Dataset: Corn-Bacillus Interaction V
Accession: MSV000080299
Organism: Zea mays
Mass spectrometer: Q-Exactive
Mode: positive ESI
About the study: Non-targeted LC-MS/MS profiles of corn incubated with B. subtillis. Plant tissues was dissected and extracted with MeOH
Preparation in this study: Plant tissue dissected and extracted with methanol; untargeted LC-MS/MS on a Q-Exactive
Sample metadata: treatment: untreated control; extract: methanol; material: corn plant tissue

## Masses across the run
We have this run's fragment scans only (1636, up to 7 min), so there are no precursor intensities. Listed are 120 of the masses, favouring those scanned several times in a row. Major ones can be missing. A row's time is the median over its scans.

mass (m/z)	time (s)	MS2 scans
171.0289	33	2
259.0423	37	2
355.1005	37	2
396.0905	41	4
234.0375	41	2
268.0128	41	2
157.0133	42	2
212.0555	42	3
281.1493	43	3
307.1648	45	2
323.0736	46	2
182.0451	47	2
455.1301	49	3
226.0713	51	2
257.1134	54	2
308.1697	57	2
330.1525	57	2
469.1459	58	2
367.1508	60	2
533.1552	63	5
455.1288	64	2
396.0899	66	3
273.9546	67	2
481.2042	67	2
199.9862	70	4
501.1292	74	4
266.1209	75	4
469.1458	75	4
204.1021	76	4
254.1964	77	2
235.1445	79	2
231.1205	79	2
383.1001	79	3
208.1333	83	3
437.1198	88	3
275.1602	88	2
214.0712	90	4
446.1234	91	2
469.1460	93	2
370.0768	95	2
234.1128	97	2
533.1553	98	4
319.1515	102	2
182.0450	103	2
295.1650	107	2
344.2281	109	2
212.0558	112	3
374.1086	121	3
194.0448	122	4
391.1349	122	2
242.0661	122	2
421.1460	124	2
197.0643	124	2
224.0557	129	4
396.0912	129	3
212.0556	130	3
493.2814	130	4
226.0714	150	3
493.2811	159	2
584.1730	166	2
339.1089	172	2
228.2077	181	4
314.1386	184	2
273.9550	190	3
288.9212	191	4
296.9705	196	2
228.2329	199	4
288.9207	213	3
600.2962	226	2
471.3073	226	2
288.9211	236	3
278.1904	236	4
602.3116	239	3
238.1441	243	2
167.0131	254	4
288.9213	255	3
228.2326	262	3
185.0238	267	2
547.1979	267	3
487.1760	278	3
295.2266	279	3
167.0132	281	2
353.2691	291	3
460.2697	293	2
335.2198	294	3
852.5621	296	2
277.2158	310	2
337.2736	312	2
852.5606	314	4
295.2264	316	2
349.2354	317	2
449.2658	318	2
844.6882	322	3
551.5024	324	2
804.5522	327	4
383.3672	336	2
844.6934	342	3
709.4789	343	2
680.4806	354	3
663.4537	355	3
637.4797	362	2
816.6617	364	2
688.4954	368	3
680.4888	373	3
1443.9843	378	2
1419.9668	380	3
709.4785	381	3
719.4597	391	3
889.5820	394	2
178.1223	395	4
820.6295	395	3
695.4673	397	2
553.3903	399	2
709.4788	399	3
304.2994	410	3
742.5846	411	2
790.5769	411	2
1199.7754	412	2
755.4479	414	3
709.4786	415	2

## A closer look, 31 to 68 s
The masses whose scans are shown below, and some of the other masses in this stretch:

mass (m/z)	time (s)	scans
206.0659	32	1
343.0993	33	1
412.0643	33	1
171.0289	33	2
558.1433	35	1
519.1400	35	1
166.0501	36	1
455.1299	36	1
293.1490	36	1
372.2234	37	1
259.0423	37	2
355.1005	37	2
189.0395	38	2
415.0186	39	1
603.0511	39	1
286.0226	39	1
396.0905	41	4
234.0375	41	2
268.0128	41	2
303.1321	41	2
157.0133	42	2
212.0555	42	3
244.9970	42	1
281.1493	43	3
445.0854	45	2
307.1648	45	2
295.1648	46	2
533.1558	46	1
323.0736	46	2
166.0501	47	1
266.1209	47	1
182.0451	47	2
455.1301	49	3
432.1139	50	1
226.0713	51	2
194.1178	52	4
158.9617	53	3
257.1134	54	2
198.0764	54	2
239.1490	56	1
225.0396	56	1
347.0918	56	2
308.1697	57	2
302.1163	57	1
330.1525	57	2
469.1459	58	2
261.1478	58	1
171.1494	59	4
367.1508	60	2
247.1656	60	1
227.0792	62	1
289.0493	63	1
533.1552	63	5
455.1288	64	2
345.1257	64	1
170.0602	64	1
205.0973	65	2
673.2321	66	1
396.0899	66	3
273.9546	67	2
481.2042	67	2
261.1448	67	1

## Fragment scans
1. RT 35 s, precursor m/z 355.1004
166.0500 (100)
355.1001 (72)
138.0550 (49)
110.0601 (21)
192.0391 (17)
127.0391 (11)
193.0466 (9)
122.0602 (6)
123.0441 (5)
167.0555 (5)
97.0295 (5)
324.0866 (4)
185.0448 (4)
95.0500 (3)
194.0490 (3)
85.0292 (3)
Ion C14H20NaO9+, likely [M+Na]+ of C14H20O9; structure open. Much of the strong signal is not assigned to this ion.

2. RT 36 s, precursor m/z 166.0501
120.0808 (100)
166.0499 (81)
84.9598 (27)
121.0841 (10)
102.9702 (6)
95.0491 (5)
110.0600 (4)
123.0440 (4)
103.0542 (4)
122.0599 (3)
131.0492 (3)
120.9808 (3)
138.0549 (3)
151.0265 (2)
Best ion formula, uncertain: C8H8NO3+. This scan alone may not settle the call. Much of the strong signal is not assigned to this ion.

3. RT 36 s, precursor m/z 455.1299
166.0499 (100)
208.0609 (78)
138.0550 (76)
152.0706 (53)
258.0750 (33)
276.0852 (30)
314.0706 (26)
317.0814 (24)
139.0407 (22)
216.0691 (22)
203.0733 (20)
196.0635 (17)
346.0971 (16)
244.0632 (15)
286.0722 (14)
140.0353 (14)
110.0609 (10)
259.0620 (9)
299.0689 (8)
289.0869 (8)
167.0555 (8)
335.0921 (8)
Best ion formula, uncertain: C19H23N2O11+.

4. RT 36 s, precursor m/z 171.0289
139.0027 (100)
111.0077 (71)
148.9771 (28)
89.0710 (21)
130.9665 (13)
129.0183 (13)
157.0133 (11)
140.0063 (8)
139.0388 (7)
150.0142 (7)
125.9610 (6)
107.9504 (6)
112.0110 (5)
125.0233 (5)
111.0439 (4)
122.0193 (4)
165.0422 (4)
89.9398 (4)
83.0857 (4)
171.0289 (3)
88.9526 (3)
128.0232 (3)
Ion C7H7O5+, likely [M+H]+ of C7H6O5; structure open.
Possible structures for C7H6O5 [M+H]+ (probability):
methyl 2-(2,5-dioxofuran-3-yl)acetate, COC(=O)CC1=CC(=O)OC1=O 0.35
not listed 0.65

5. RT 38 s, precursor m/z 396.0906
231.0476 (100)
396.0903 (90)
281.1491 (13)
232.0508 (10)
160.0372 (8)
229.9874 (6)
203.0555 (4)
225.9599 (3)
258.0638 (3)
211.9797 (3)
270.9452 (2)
Best ion formula, uncertain: C15H19NNaO10+. This scan alone may not settle the call.
Possible structures for C15H19NO10 [M+Na]+ (probability):
DIMBOA + O-Hex, COc1ccc2c(c1)OC(OC1OC(CO)C(O)C(O)C1O)C(=O)N2O 0.26
not listed 0.74

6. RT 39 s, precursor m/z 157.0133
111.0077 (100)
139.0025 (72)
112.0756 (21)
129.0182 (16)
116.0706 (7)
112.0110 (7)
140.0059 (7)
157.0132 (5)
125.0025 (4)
Tentatively Aconitic acid, O=C(O)C=C(CC(=O)O)C(=O)O or a related isomer (C6H6O6, [M+H-H2O]+).

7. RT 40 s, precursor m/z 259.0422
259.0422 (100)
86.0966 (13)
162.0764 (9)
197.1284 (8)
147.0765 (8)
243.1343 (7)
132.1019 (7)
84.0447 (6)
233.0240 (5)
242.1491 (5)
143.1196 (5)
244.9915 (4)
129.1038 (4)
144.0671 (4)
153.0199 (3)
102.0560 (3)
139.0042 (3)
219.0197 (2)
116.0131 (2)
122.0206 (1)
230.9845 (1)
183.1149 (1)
Small ions: 84.0447 C4H6NO+. Commonly read as 84.0447 (glutamate or glutamine fragment), though other structures fit.

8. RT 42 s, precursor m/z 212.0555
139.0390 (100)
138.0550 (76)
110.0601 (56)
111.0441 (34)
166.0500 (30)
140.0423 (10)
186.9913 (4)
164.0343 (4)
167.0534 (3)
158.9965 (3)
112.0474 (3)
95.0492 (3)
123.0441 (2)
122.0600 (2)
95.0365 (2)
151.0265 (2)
Likely DIMBOA, COc1ccc2c(c1)OC(O)C(=O)N2O (C9H9NO5, [M+H]+).
Possible structures for C9H9NO5 [M+H]+ (probability):
DIMBOA, COc1ccc2c(c1)OC(O)C(=O)N2O 0.74
2,5-dihydroxy-7-methoxy-4H-1,4-benzoxazin-3-one, COc1cc(O)c2c(c1)OC(O)C(=O)N2 0.03
not listed 0.23

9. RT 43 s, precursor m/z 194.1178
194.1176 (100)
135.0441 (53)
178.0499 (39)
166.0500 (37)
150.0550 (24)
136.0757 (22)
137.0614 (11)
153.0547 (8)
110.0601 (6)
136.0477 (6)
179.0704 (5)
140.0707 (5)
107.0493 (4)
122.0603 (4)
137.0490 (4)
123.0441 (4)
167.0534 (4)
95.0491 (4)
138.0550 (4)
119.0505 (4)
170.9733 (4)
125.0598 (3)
Best ion formula, uncertain: C11H16NO2+.

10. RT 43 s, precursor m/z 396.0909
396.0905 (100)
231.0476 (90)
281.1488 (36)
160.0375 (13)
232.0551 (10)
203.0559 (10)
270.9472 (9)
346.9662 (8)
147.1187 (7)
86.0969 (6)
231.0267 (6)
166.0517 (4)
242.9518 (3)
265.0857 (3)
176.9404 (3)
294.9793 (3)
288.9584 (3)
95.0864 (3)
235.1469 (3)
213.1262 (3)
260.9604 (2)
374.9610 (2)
Tentatively DIMBOA + O-Hex, COc1ccc2c(c1)OC(OC1OC(CO)C(O)C(O)C1O)C(=O)N2O or a related isomer (C15H19NO10, [M+Na]+). This scan alone may not settle the call.

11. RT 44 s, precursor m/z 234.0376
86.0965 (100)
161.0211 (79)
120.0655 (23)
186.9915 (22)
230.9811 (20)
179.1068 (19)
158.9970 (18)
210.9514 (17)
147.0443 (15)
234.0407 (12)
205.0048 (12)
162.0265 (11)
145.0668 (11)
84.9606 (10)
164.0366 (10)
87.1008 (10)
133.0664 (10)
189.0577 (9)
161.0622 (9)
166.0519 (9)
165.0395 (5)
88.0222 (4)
Appears at about the same time as scan 8, and together they fit one molecule, C9H9NO5, as [M+H]+ there and [M+Na]+ here. That would make the ion C9H9NNaO5+.

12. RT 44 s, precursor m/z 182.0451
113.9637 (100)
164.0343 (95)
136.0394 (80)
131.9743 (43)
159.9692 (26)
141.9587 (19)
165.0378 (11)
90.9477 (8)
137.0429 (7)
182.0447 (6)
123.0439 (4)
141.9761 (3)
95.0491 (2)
Ion formula C8H8NO4+; adduct and structure open. Much of the strong signal is not assigned to this ion.

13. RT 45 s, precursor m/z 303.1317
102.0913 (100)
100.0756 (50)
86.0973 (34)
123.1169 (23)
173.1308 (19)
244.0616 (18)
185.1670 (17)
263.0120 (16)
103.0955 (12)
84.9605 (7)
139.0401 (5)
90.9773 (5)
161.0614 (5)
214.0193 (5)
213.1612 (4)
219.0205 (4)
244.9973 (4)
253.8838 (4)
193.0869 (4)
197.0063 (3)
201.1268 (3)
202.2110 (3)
Small ions: 139.0401 C7H7O3+, 123.1169 C9H15+, 86.0973 C5H12N+. Commonly read as 86.0973 (leucine or isoleucine immonium), though other structures fit.

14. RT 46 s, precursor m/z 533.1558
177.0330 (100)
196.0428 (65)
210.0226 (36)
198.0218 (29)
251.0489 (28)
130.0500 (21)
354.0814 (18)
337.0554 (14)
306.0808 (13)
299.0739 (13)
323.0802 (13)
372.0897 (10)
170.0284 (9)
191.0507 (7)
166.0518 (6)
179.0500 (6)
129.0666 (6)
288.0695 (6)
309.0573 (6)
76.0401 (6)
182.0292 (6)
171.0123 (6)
Ion C20H29N4O11S+, likely [M+H]+ of C20H28N4O11S; structure open. Class: Carboxylic acids and derivatives.

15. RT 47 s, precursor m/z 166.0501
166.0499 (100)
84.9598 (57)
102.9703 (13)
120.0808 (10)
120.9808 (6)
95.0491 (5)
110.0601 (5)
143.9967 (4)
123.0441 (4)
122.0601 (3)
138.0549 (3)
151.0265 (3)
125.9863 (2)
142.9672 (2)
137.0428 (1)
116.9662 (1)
Probably not a sample metabolite as such: calcium adduct ion, CaC2H12N3O3+.

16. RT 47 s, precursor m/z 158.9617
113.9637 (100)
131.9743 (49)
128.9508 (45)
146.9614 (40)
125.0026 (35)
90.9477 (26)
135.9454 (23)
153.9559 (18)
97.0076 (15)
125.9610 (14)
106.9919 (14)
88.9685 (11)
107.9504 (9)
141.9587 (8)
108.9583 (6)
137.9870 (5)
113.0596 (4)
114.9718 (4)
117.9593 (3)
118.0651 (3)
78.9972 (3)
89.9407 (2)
Reads as salt cluster ion.

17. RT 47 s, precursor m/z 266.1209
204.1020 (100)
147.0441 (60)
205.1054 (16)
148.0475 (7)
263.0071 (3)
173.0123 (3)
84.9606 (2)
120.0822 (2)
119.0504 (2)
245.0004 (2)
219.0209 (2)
Ion C14H20NO2S+, likely [M]+ of C14H20NO2S; structure open.
Possible structures for C14H20NO2S [M]+ (probability):
C[S+](C)CCCNC(=O)C=Cc1ccc(O)cc1 (in silico) 0.24
not listed 0.76

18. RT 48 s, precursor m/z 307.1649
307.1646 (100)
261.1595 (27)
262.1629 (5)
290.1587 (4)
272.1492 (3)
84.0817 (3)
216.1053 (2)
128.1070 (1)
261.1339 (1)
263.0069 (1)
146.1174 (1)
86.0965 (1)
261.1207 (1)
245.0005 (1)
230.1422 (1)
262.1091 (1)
Best ion formula, uncertain: C16H23N2O4+. This scan alone may not settle the call.

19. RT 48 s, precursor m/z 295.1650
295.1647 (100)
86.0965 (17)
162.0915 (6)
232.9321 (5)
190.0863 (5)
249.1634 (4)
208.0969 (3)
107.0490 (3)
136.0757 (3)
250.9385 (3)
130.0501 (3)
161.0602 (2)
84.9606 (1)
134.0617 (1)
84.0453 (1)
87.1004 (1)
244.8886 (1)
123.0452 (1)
Best ion formula, uncertain: C15H23N2O4+. Class: Carboxylic acids and derivatives.
Possible structures for C15H22N2O4 [M+H]+ (probability):
H-Leu-Tyr-OH, CC(C)CC(N)C(=O)NC(Cc1ccc(O)cc1)C(=O)O 0.15
Ile-Tyr, CCC(C)C(N)C(=O)NC(Cc1ccc(O)cc1)C(=O)O 0.05
not listed 0.80

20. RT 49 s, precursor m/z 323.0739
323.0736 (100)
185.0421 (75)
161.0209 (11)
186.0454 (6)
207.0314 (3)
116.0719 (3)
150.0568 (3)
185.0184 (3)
Ion C13H16NaO8+, likely [M+Na]+ of C13H16O8; structure open. This scan alone may not settle the call.

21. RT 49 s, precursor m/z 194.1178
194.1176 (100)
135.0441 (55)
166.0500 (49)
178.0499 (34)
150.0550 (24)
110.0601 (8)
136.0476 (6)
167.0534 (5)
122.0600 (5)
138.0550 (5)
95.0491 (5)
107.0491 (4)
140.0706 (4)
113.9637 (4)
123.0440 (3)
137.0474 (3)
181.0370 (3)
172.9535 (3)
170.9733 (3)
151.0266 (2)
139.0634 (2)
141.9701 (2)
Ion C11H16NO2+, likely [M+H]+ of C11H15NO2; structure open.

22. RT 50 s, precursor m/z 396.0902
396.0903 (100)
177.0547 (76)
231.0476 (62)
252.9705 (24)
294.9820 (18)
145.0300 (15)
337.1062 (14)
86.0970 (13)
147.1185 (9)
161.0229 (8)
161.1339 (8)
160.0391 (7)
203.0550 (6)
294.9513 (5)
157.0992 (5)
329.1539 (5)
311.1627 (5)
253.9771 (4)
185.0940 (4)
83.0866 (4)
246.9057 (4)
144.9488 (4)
Tentatively DIMBOA + O-Hex, COc1ccc2c(c1)OC(OC1OC(CO)C(O)C(O)C1O)C(=O)N2O or a related isomer (C15H19NO10, [M+Na]+). This scan alone may not settle the call.

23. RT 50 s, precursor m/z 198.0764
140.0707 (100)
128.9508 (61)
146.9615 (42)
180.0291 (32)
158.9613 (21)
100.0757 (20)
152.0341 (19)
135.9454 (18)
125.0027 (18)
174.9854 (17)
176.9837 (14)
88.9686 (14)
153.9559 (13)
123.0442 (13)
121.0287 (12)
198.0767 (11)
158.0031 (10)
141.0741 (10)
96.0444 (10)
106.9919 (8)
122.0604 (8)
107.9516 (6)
Best ion formula, uncertain: C9H12NO4+. This scan alone may not settle the call. Much of the strong signal is not assigned to this ion.

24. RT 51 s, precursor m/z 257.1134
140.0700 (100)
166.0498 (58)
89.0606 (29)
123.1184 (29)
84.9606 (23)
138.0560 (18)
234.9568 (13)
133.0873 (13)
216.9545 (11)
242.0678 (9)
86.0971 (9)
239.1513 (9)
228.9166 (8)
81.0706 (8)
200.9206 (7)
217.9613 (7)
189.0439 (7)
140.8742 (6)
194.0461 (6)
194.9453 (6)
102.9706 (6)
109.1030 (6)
Best ion formula, uncertain: C11H17N2O5+. This scan alone may not settle the call.

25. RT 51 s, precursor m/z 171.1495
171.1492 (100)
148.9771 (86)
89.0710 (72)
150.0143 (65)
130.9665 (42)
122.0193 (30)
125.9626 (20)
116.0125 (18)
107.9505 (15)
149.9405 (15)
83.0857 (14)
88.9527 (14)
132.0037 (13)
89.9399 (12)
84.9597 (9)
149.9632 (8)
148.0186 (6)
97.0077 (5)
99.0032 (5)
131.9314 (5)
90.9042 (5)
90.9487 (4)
Best ion formula, uncertain: C9H19N2O+. This scan alone may not settle the call. Much of the strong signal is not assigned to this ion.

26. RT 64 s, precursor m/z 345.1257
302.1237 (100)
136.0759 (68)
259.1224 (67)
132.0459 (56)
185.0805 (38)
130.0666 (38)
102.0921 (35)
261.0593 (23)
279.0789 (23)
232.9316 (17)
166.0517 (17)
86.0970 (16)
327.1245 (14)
Small ions: 102.0921 C5H12NO+, 86.0970 C5H12N+. Commonly read as 86.0970 (leucine or isoleucine immonium), though other structures fit.

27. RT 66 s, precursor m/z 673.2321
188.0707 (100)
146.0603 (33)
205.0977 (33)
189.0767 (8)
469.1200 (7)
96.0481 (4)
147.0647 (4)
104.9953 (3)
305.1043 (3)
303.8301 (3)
Tentative formulas, best first: C25H41N2O19+, score 0.11.

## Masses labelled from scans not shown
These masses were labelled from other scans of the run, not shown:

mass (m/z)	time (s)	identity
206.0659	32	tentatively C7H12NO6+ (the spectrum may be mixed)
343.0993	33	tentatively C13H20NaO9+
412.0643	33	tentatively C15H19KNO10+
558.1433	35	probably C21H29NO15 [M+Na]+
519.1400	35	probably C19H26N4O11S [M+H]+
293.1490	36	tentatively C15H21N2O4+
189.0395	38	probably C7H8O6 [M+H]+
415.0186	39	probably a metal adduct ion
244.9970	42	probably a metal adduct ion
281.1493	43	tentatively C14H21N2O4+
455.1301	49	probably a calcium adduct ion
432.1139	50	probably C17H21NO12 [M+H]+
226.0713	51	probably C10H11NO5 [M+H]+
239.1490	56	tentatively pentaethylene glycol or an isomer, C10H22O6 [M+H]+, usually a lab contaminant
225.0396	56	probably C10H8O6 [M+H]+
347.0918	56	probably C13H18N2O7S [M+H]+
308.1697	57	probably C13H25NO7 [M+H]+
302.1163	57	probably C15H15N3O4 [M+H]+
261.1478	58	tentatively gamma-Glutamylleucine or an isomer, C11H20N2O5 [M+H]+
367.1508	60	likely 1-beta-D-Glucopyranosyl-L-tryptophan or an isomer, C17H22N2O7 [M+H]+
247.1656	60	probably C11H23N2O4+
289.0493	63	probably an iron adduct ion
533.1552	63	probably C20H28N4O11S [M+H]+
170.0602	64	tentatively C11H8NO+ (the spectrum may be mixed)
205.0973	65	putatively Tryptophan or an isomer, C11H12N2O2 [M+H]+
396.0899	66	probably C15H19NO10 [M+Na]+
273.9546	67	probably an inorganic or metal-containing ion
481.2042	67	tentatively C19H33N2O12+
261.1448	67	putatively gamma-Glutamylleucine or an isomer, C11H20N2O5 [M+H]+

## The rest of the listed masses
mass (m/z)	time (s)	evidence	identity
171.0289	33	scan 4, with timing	probably [M+H-H2O]+ of the molecule that gives 189.0395 (C7H8O6)
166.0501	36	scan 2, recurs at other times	tentatively C8H8NO3+ (the spectrum may be mixed) (perhaps background, or a peak's tail)
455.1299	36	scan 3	tentatively C19H23N2O11+
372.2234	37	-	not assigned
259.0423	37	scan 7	not assigned
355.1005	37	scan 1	probably C14H20O9 [M+Na]+ (the spectrum may be mixed)
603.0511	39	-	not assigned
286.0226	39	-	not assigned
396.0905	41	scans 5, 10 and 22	tentatively DIMBOA + O-Hex or an isomer, C15H19NO10 [M+Na]+
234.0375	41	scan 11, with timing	probably [M+Na]+ of the molecule that gives 212.0555 (likely DIMBOA)
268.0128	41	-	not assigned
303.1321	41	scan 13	not assigned
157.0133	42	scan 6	tentatively Aconitic acid or an isomer, C6H6O6 [M+H-H2O]+
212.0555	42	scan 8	likely DIMBOA, C9H9NO5 [M+H]+
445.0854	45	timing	probably [2M+Na]+ of the molecule that gives 212.0555 (likely DIMBOA)
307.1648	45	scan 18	tentatively C16H23N2O4+
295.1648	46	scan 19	tentatively C15H23N2O4+
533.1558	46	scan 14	probably C20H28N4O11S [M+H]+
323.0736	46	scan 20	probably C13H16O8 [M+Na]+
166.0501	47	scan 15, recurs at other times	probably a calcium adduct ion (perhaps background, or a peak's tail)
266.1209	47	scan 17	probably C14H20NO2S [M]+
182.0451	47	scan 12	probably C8H8NO4+ (the spectrum may be mixed)
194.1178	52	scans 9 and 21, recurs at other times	probably C11H15NO2 [M+H]+ (perhaps background, or a peak's tail)
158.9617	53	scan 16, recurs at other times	probably a salt cluster ion (perhaps background, or a peak's tail)
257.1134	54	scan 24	tentatively C11H17N2O5+
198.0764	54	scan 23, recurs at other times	tentatively C9H12NO4+ (the spectrum may be mixed) (perhaps background, or a peak's tail)
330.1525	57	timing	probably [M+Na]+ of the molecule that gives 308.1697 (C13H25NO7)
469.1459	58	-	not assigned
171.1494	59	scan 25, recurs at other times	tentatively C9H19N2O+ (the spectrum may be mixed) (perhaps background, or a peak's tail)
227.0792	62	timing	probably [M+Na]+ of the molecule that gives 205.0973 (putatively Tryptophan or an isomer)
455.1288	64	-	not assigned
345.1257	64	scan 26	not assigned
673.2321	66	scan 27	not assigned

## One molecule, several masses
- At 38 s, 2 masses probably come from one molecule, C7H8O6: 189.0395 [M+H]+ and 171.0289 [M+H-H2O]+.
- At 42 s, 3 masses probably come from one molecule, likely DIMBOA (C9H9NO5): 212.0555 [M+H]+, 234.0375 [M+Na]+ and 445.0854 [2M+Na]+.
- At 57 s, 2 masses probably come from one molecule, C13H25NO7: 308.1697 [M+H]+ and 330.1525 [M+Na]+.
- At 65 s, 2 masses probably come from one molecule, putatively Tryptophan or an isomer (C11H12N2O2): 205.0973 [M+H]+ and 227.0792 [M+Na]+.